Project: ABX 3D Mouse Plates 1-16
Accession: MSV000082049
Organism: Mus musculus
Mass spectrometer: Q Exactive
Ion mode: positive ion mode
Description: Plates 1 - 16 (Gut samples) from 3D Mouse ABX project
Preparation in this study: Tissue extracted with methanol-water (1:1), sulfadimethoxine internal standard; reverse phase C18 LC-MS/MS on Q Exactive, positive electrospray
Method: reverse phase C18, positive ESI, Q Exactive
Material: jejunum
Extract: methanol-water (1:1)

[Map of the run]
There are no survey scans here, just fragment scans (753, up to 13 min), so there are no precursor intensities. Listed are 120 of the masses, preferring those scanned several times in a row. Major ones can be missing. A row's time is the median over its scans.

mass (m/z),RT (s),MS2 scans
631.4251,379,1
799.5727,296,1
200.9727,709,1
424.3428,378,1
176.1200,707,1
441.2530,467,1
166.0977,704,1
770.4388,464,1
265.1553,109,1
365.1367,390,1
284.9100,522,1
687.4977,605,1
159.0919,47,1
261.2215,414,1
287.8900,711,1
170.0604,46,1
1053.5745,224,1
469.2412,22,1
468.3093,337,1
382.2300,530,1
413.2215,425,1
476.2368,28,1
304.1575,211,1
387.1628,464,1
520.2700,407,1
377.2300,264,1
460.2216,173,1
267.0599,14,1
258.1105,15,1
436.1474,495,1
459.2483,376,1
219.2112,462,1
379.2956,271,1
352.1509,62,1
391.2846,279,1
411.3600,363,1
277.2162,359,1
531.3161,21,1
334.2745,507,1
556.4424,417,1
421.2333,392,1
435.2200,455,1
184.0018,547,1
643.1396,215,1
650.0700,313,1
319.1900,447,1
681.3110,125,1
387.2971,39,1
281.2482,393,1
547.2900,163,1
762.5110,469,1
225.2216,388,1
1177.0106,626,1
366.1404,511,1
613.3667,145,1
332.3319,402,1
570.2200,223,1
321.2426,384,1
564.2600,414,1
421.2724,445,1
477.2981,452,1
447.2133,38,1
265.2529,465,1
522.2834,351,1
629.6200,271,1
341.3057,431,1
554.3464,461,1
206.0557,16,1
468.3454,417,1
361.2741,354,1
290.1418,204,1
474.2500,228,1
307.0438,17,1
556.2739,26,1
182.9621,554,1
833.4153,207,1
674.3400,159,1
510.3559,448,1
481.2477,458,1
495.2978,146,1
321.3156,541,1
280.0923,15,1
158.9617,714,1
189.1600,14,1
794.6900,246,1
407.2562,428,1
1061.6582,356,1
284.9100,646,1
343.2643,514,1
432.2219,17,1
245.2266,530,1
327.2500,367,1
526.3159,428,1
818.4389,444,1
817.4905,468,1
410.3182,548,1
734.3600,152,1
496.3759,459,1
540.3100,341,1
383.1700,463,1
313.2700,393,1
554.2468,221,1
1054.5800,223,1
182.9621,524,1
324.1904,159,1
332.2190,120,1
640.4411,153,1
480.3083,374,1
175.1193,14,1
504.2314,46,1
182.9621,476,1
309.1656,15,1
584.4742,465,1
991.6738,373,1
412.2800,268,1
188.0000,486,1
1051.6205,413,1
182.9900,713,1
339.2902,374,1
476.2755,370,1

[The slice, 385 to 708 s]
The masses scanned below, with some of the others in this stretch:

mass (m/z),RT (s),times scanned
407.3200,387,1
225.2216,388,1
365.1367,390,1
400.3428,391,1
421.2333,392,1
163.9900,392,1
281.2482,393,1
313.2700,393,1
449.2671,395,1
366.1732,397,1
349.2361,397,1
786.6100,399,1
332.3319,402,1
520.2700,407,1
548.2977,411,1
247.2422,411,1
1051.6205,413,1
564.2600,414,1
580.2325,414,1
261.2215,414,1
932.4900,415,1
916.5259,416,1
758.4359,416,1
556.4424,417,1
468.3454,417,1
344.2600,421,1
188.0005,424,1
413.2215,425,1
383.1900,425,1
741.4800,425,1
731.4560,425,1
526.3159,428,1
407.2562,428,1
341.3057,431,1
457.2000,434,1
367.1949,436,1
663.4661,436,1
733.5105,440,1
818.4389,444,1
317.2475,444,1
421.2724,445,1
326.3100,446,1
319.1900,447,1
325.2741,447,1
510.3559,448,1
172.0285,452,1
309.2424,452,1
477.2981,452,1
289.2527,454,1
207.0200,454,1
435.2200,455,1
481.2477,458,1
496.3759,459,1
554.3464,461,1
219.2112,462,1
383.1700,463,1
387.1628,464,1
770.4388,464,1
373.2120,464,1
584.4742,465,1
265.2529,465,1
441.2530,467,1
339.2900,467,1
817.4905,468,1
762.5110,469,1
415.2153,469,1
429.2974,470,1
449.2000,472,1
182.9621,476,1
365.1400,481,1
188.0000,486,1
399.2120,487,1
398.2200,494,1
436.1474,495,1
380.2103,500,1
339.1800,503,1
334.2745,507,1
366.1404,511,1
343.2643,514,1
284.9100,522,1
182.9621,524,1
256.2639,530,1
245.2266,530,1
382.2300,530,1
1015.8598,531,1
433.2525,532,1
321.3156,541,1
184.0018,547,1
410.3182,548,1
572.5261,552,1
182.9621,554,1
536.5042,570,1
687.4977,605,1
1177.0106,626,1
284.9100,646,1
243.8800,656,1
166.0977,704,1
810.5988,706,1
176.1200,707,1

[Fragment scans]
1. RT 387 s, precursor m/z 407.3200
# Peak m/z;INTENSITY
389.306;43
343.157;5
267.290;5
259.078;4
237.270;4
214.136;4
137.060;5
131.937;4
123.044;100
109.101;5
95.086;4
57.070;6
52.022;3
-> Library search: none. No formula scored well. Low-mass fragments fit 137.060 C8H9O2+, 123.044 C7H7O2+, 109.101 C8H13+, 57.070 C4H9+.

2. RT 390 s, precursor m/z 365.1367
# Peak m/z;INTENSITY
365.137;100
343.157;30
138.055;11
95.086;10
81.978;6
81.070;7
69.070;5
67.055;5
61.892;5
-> Ion formula probably C20H22NaO5+. A better scan would help confirm this.

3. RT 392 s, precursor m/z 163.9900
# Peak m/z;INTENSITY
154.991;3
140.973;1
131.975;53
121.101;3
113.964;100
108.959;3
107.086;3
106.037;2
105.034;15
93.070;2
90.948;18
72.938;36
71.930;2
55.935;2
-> Likely inorganic or metal-containing ion. Estimated probability 0.80.

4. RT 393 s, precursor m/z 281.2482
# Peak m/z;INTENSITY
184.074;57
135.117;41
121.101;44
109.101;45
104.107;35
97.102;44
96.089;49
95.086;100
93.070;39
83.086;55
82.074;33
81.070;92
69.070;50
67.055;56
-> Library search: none. No formula scored well. Low-mass fragments fit 135.117 C10H15+, 121.101 C9H13+, 109.101 C8H13+, 97.102 C7H13+, 95.086 C7H11+, 93.070 C7H9+, 83.086 C6H11+, 81.070 C6H9+, 69.070 C5H9+, 67.055 C5H7+.

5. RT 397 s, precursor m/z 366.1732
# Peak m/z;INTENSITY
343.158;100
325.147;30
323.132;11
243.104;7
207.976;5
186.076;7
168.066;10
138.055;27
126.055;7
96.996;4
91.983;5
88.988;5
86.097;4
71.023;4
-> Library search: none. No formula scored well. Low-mass fragments fit 168.066 C8H10NO3+, 138.055 C7H8NO2+, 126.055 C6H8NO2+.

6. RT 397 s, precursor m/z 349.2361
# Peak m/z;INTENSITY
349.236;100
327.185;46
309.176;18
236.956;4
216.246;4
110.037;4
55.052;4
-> Ion formula probably C19H34NaO4+. Another ion of the same compound would help confirm this.

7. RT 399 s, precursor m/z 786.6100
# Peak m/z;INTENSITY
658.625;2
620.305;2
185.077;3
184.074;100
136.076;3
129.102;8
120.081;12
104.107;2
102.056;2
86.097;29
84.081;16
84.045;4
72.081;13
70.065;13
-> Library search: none. No formula scored well. Low-mass fragments fit 120.081 C8H10N+, 86.097 C5H12N+, 84.081 C5H10N+, 72.081 C4H10N+, 70.065 C4H8N+. Possible markers: 84.081 (lysine or pipecolate immonium).

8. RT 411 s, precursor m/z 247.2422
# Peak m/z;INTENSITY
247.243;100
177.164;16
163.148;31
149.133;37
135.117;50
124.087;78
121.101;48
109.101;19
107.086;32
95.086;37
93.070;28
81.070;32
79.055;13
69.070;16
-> The ion is C18H31+. Estimated probability 1.00.
Annotated peaks: 247.243 C18H31+ (precursor); 177.164 C13H21+ loss of C5H10; 163.148 C12H19+ loss of C6H12; 149.133 C11H17+ loss of C7H14; 135.117 C10H15+ loss of C8H16; 121.101 C9H13+ loss of C9H18; 109.101 C8H13+ loss of C10H18; 107.086 C8H11+ loss of C10H20; 95.086 C7H11+ loss of C11H20; 93.070 C7H9+ loss of C11H22; 81.070 C6H9+ loss of C12H22; 79.055 C6H7+ loss of C12H24; 69.070 C5H9+ loss of C13H22

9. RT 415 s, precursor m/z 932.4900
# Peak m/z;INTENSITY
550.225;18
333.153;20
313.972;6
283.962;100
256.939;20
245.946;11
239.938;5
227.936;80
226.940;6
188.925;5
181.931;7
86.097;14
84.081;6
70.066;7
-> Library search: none. No formula scored well. Low-mass fragments fit 86.097 C5H12N+, 84.081 C5H10N+, 70.066 C4H8N+.

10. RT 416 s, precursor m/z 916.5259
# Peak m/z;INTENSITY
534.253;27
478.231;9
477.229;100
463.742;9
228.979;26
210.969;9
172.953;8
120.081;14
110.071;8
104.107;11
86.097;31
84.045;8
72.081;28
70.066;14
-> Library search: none. No formula scored well. Low-mass fragments fit 120.081 C8H10N+, 110.071 C5H8N3+, 104.107 C5H14NO+, 86.097 C5H12N+, 84.045 C4H6NO+, 72.081 C4H10N+, 70.066 C4H8N+. Possible markers: 86.097 (leucine or isoleucine immonium).

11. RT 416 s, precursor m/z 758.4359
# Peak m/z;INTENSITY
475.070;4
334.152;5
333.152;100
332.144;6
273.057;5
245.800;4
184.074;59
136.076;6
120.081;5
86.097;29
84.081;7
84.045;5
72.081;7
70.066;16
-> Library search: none. No formula scored well. Low-mass fragments fit 120.081 C8H10N+, 86.097 C5H12N+, 84.081 C5H10N+, 84.045 C4H6NO+, 72.081 C4H10N+, 70.066 C4H8N+. Possible markers: 70.066 (proline immonium).

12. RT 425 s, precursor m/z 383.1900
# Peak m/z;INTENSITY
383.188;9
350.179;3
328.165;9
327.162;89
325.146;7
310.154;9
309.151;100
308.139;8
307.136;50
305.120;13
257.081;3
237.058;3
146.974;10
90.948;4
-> Reads as iron adduct ion (FeC14H37N3O3S+). Estimated probability 0.61.

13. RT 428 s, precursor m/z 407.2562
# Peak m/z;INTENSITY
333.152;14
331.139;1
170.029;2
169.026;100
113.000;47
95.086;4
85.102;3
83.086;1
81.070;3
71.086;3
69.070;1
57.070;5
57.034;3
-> Likely formula C20H39O6P ([M+H]+, ion C20H40O6P+). Estimated probability 0.81. Class: Glycerophospholipids.
Possible structures (probability): 16% CCCCCCCCCCCCCCCC(=O)OCC1COP(=O)(OC)O1 as [M+H]+ (in silico); 9% CCCCCCCCCCCCCCCC(=O)OCC(O)COP(=O)(O)OC as [M+H-H2O]+; 75% none of these
Annotated peaks: 169.026 C4H10O5P+; 113.000 CH6O4P+; 57.070 C4H9+

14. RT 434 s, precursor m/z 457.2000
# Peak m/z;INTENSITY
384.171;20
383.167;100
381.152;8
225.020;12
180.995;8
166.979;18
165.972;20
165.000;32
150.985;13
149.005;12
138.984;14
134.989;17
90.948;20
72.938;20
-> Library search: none. No formula scored well.

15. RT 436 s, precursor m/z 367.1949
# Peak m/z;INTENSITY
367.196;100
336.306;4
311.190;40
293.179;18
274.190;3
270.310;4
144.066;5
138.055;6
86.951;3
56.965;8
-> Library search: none. No formula scored well. Low-mass fragments fit 144.066 C6H10NO3+, 138.055 C7H8NO2+.

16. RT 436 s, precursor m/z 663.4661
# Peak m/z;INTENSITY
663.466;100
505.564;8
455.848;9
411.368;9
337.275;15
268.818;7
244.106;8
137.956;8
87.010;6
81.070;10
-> The ion is C33H68NaO11+. Another ion of the same compound would help confirm this.

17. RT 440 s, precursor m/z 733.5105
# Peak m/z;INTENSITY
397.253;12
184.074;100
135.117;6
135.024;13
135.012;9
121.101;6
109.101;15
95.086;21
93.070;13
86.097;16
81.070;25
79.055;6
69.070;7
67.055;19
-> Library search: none. Candidate ion formulas, none certain: C38H74N2O9P+ 0.11. Low-mass fragments fit 135.117 C10H15+, 121.101 C9H13+, 109.101 C8H13+, 95.086 C7H11+, 93.070 C7H9+, 86.097 C5H12N+, 81.070 C6H9+, 79.055 C6H7+, 69.070 C5H9+, 67.055 C5H7+.

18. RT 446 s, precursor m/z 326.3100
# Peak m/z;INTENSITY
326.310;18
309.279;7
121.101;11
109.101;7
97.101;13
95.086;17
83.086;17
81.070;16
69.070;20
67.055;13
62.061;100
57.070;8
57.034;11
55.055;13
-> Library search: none. No formula scored well. Low-mass fragments fit 121.101 C9H13+, 109.101 C8H13+, 97.101 C7H13+, 95.086 C7H11+, 83.086 C6H11+, 81.070 C6H9+, 69.070 C5H9+, 67.055 C5H7+, 62.061 C2H8NO+, 57.070 C4H9+, 57.034 C3H5O+, 55.055 C4H7+.

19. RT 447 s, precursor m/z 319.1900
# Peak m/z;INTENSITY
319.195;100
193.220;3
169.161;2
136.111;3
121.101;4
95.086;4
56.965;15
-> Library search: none. No formula scored well. Low-mass fragments fit 121.101 C9H13+, 95.086 C7H11+.

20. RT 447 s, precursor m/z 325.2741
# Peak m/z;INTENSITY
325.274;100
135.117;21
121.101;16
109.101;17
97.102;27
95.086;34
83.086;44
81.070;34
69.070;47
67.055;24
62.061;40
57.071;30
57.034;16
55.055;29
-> Likely formula C20H38O4 ([M+H-H2O]+, ion C20H37O3+). Estimated probability 0.89. Class: Glycerolipids.
Annotated peaks: 325.274 C20H37O3+ (precursor); 135.117 C10H15+ loss of C10H22O3; 121.101 C9H13+; 109.101 C8H13+; 97.102 C7H13+; 95.086 C7H11+; 83.086 C6H11+; 81.070 C6H9+; 69.070 C5H9+; 67.055 C5H7+; 57.071 C4H9+; 57.034 C3H5O+; 55.055 C4H7+

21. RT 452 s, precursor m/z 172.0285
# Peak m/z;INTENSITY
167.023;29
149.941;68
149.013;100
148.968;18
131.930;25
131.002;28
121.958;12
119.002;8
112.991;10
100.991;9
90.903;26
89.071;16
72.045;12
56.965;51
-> Likely inorganic or metal-containing ion. Estimated probability 0.80.

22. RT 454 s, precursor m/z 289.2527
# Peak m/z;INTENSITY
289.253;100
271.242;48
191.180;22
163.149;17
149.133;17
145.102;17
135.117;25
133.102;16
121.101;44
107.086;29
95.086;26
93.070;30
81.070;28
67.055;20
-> Likely formula C20H34O2 ([M+H-H2O]+, ion C20H33O+). Estimated probability 0.84. Class: Fatty Acyls.
Annotated peaks: 289.253 C20H33O+ (precursor); 271.242 C20H31+ loss of H2O; 191.180 C14H23+ loss of C6H10O; 163.149 C12H19+ loss of C8H14O; 149.133 C11H17+ loss of C9H16O; 145.102 C11H13+ loss of C9H20O; 135.117 C10H15+ loss of C10H18O; 133.102 C10H13+ loss of C10H20O; 121.101 C9H13+ loss of C11H20O; 107.086 C8H11+ loss of C12H22O; 95.086 C7H11+ loss of C13H22O; 93.070 C7H9+ loss of C13H24O; 81.070 C6H9+; 67.055 C5H7+

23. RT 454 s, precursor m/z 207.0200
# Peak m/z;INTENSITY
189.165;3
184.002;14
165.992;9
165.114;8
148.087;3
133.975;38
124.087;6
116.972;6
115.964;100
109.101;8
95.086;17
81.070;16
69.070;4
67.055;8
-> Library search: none. No formula scored well.

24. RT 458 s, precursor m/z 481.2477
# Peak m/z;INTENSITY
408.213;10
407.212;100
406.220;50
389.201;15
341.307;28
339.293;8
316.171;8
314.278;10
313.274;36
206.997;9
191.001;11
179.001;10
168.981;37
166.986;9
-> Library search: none. No formula scored well.

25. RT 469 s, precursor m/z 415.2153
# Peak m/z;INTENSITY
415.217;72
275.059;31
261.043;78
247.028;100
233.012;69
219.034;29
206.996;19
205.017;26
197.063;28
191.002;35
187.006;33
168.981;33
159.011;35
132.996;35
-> Reads as calcium adduct ion (CaC15H39N2O6S+). Estimated probability 0.52.

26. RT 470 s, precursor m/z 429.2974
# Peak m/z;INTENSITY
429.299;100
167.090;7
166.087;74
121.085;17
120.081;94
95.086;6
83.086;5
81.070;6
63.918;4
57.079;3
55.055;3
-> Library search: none. Candidate ion formulas, none certain: C22H41N2O6+ 0.12. Low-mass fragments fit 120.081 C8H10N+, 95.086 C7H11+, 83.086 C6H11+, 81.070 C6H9+. Possible markers: 120.081 (phenylalanine immonium).

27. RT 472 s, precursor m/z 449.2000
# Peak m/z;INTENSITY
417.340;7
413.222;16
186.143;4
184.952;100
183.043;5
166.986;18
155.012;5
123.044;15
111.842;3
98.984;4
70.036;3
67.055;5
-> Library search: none. No formula scored well. Low-mass fragments fit 123.044 C7H7O2+, 67.055 C5H7+.

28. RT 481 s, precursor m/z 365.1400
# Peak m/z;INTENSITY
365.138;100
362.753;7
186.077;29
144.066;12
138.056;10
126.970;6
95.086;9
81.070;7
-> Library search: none. No formula scored well. Low-mass fragments fit 144.066 C6H10NO3+, 138.056 C7H8NO2+, 95.086 C7H11+, 81.070 C6H9+.

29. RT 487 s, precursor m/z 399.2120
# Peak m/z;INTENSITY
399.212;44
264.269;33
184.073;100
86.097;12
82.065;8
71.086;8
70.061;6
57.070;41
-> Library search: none. No formula scored well. Low-mass fragments fit 86.097 C5H12N+, 82.065 C5H8N+, 71.086 C5H11+, 57.070 C4H9+.

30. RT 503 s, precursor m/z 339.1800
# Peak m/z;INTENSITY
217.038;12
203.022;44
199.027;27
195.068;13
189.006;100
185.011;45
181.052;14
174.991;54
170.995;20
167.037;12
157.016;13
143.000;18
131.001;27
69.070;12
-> Likely metal adduct ion. Estimated probability 0.66.

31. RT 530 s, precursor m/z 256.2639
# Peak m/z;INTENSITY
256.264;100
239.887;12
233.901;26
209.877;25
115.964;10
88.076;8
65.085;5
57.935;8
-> Ion formula probably C16H34NO+. A better scan would help confirm this.

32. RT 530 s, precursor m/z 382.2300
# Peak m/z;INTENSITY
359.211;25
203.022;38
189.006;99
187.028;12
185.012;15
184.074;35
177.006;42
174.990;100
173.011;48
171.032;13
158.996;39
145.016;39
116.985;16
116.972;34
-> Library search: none. No formula scored well.

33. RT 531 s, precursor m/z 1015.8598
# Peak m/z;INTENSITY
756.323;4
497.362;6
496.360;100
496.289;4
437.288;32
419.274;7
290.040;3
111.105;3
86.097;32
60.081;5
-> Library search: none. No formula scored well. Low-mass fragments fit 86.097 C5H12N+, 60.081 C3H10N+. Possible markers: 86.097 (leucine or isoleucine immonium).

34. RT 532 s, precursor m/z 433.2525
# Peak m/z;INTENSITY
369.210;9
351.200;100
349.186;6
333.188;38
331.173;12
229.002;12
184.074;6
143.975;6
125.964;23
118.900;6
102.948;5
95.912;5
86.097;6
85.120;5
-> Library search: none. Candidate ion formulas, none certain: C24H37N2O3S+ 0.33. Low-mass fragments fit 86.097 C5H12N+.

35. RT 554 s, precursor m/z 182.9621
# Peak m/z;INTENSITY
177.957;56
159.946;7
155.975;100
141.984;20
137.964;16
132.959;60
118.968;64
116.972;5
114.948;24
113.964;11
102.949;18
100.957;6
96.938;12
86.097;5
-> Likely inorganic or metal-containing ion. Estimated probability 0.80.

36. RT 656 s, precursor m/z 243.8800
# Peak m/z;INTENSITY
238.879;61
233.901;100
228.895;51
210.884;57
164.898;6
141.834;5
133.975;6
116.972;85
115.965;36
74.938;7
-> Likely inorganic or metal-containing ion. Estimated probability 0.80.

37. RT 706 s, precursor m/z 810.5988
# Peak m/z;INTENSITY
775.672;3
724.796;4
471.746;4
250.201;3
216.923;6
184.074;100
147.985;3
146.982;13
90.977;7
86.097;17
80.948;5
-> Lipid PC 38:4 (C46H84NO8P, [M+H]+); chains and positions are not fixed. A better scan would help confirm this. Estimated probability 0.90.
Annotated peaks: 184.074 C5H15NO4P+; 86.097 C5H12N+

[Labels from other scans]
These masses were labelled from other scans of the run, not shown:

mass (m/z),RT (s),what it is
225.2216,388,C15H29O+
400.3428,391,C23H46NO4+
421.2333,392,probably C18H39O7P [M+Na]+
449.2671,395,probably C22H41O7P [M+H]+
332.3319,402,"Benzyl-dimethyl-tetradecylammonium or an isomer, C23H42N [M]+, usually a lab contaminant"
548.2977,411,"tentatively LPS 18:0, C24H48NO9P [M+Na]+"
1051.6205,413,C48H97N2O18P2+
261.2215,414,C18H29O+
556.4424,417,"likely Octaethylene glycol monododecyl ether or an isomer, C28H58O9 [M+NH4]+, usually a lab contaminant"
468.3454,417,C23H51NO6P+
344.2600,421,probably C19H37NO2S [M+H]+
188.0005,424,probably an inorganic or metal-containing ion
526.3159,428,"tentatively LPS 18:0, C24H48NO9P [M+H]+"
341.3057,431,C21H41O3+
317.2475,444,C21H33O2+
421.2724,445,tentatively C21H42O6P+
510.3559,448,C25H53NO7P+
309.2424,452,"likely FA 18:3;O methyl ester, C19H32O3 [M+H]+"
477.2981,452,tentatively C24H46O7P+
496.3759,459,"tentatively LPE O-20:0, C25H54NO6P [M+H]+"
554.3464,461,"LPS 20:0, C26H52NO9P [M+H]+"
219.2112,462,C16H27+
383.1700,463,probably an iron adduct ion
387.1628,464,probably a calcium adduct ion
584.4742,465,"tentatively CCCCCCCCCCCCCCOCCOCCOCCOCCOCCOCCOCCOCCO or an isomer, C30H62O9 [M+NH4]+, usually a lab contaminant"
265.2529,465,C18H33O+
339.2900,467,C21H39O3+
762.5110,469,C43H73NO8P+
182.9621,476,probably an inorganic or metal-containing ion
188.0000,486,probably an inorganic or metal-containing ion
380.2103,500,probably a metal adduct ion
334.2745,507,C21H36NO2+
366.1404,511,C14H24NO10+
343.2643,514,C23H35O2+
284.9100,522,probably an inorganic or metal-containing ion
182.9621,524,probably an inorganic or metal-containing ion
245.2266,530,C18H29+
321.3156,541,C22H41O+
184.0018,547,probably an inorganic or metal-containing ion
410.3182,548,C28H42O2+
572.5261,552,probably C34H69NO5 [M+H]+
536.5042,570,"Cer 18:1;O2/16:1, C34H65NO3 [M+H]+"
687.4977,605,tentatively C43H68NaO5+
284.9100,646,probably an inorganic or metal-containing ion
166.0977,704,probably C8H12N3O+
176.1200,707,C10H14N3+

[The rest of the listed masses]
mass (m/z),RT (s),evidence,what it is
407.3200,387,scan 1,unknown
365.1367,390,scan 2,tentatively C20H22NaO5+
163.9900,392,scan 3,probably an inorganic or metal-containing ion
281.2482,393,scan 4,unknown
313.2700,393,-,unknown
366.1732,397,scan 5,unknown
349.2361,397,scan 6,tentatively C19H34NaO4+
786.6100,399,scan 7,unknown
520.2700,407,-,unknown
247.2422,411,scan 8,C18H31+
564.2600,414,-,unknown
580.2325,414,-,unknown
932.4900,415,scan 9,unknown
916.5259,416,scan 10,unknown
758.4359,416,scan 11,unknown
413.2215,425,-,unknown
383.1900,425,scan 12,probably an iron adduct ion
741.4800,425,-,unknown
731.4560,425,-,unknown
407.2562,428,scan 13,probably C20H39O6P [M+H]+
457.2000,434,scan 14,unknown
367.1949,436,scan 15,unknown
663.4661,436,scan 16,probably C33H68NaO11+
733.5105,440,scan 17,unknown
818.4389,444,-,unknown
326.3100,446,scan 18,unknown
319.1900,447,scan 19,unknown
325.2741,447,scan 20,probably C20H38O4 [M+H-H2O]+
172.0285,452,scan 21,probably an inorganic or metal-containing ion
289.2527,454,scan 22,probably C20H34O2 [M+H-H2O]+
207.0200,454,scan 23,unknown
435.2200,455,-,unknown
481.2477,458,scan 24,unknown
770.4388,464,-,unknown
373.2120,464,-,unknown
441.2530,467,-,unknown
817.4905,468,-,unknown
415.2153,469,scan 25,probably a calcium adduct ion
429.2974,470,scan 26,unknown
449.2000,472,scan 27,unknown
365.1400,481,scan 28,unknown
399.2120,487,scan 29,unknown
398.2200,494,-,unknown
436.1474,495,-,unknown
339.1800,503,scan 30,probably a metal adduct ion
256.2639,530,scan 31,tentatively C16H34NO+
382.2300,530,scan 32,unknown
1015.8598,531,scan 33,unknown
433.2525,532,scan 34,unknown
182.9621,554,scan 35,probably an inorganic or metal-containing ion
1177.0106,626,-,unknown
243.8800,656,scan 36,probably an inorganic or metal-containing ion
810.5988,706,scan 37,"likely PC 38:4, C46H84NO8P [M+H]+"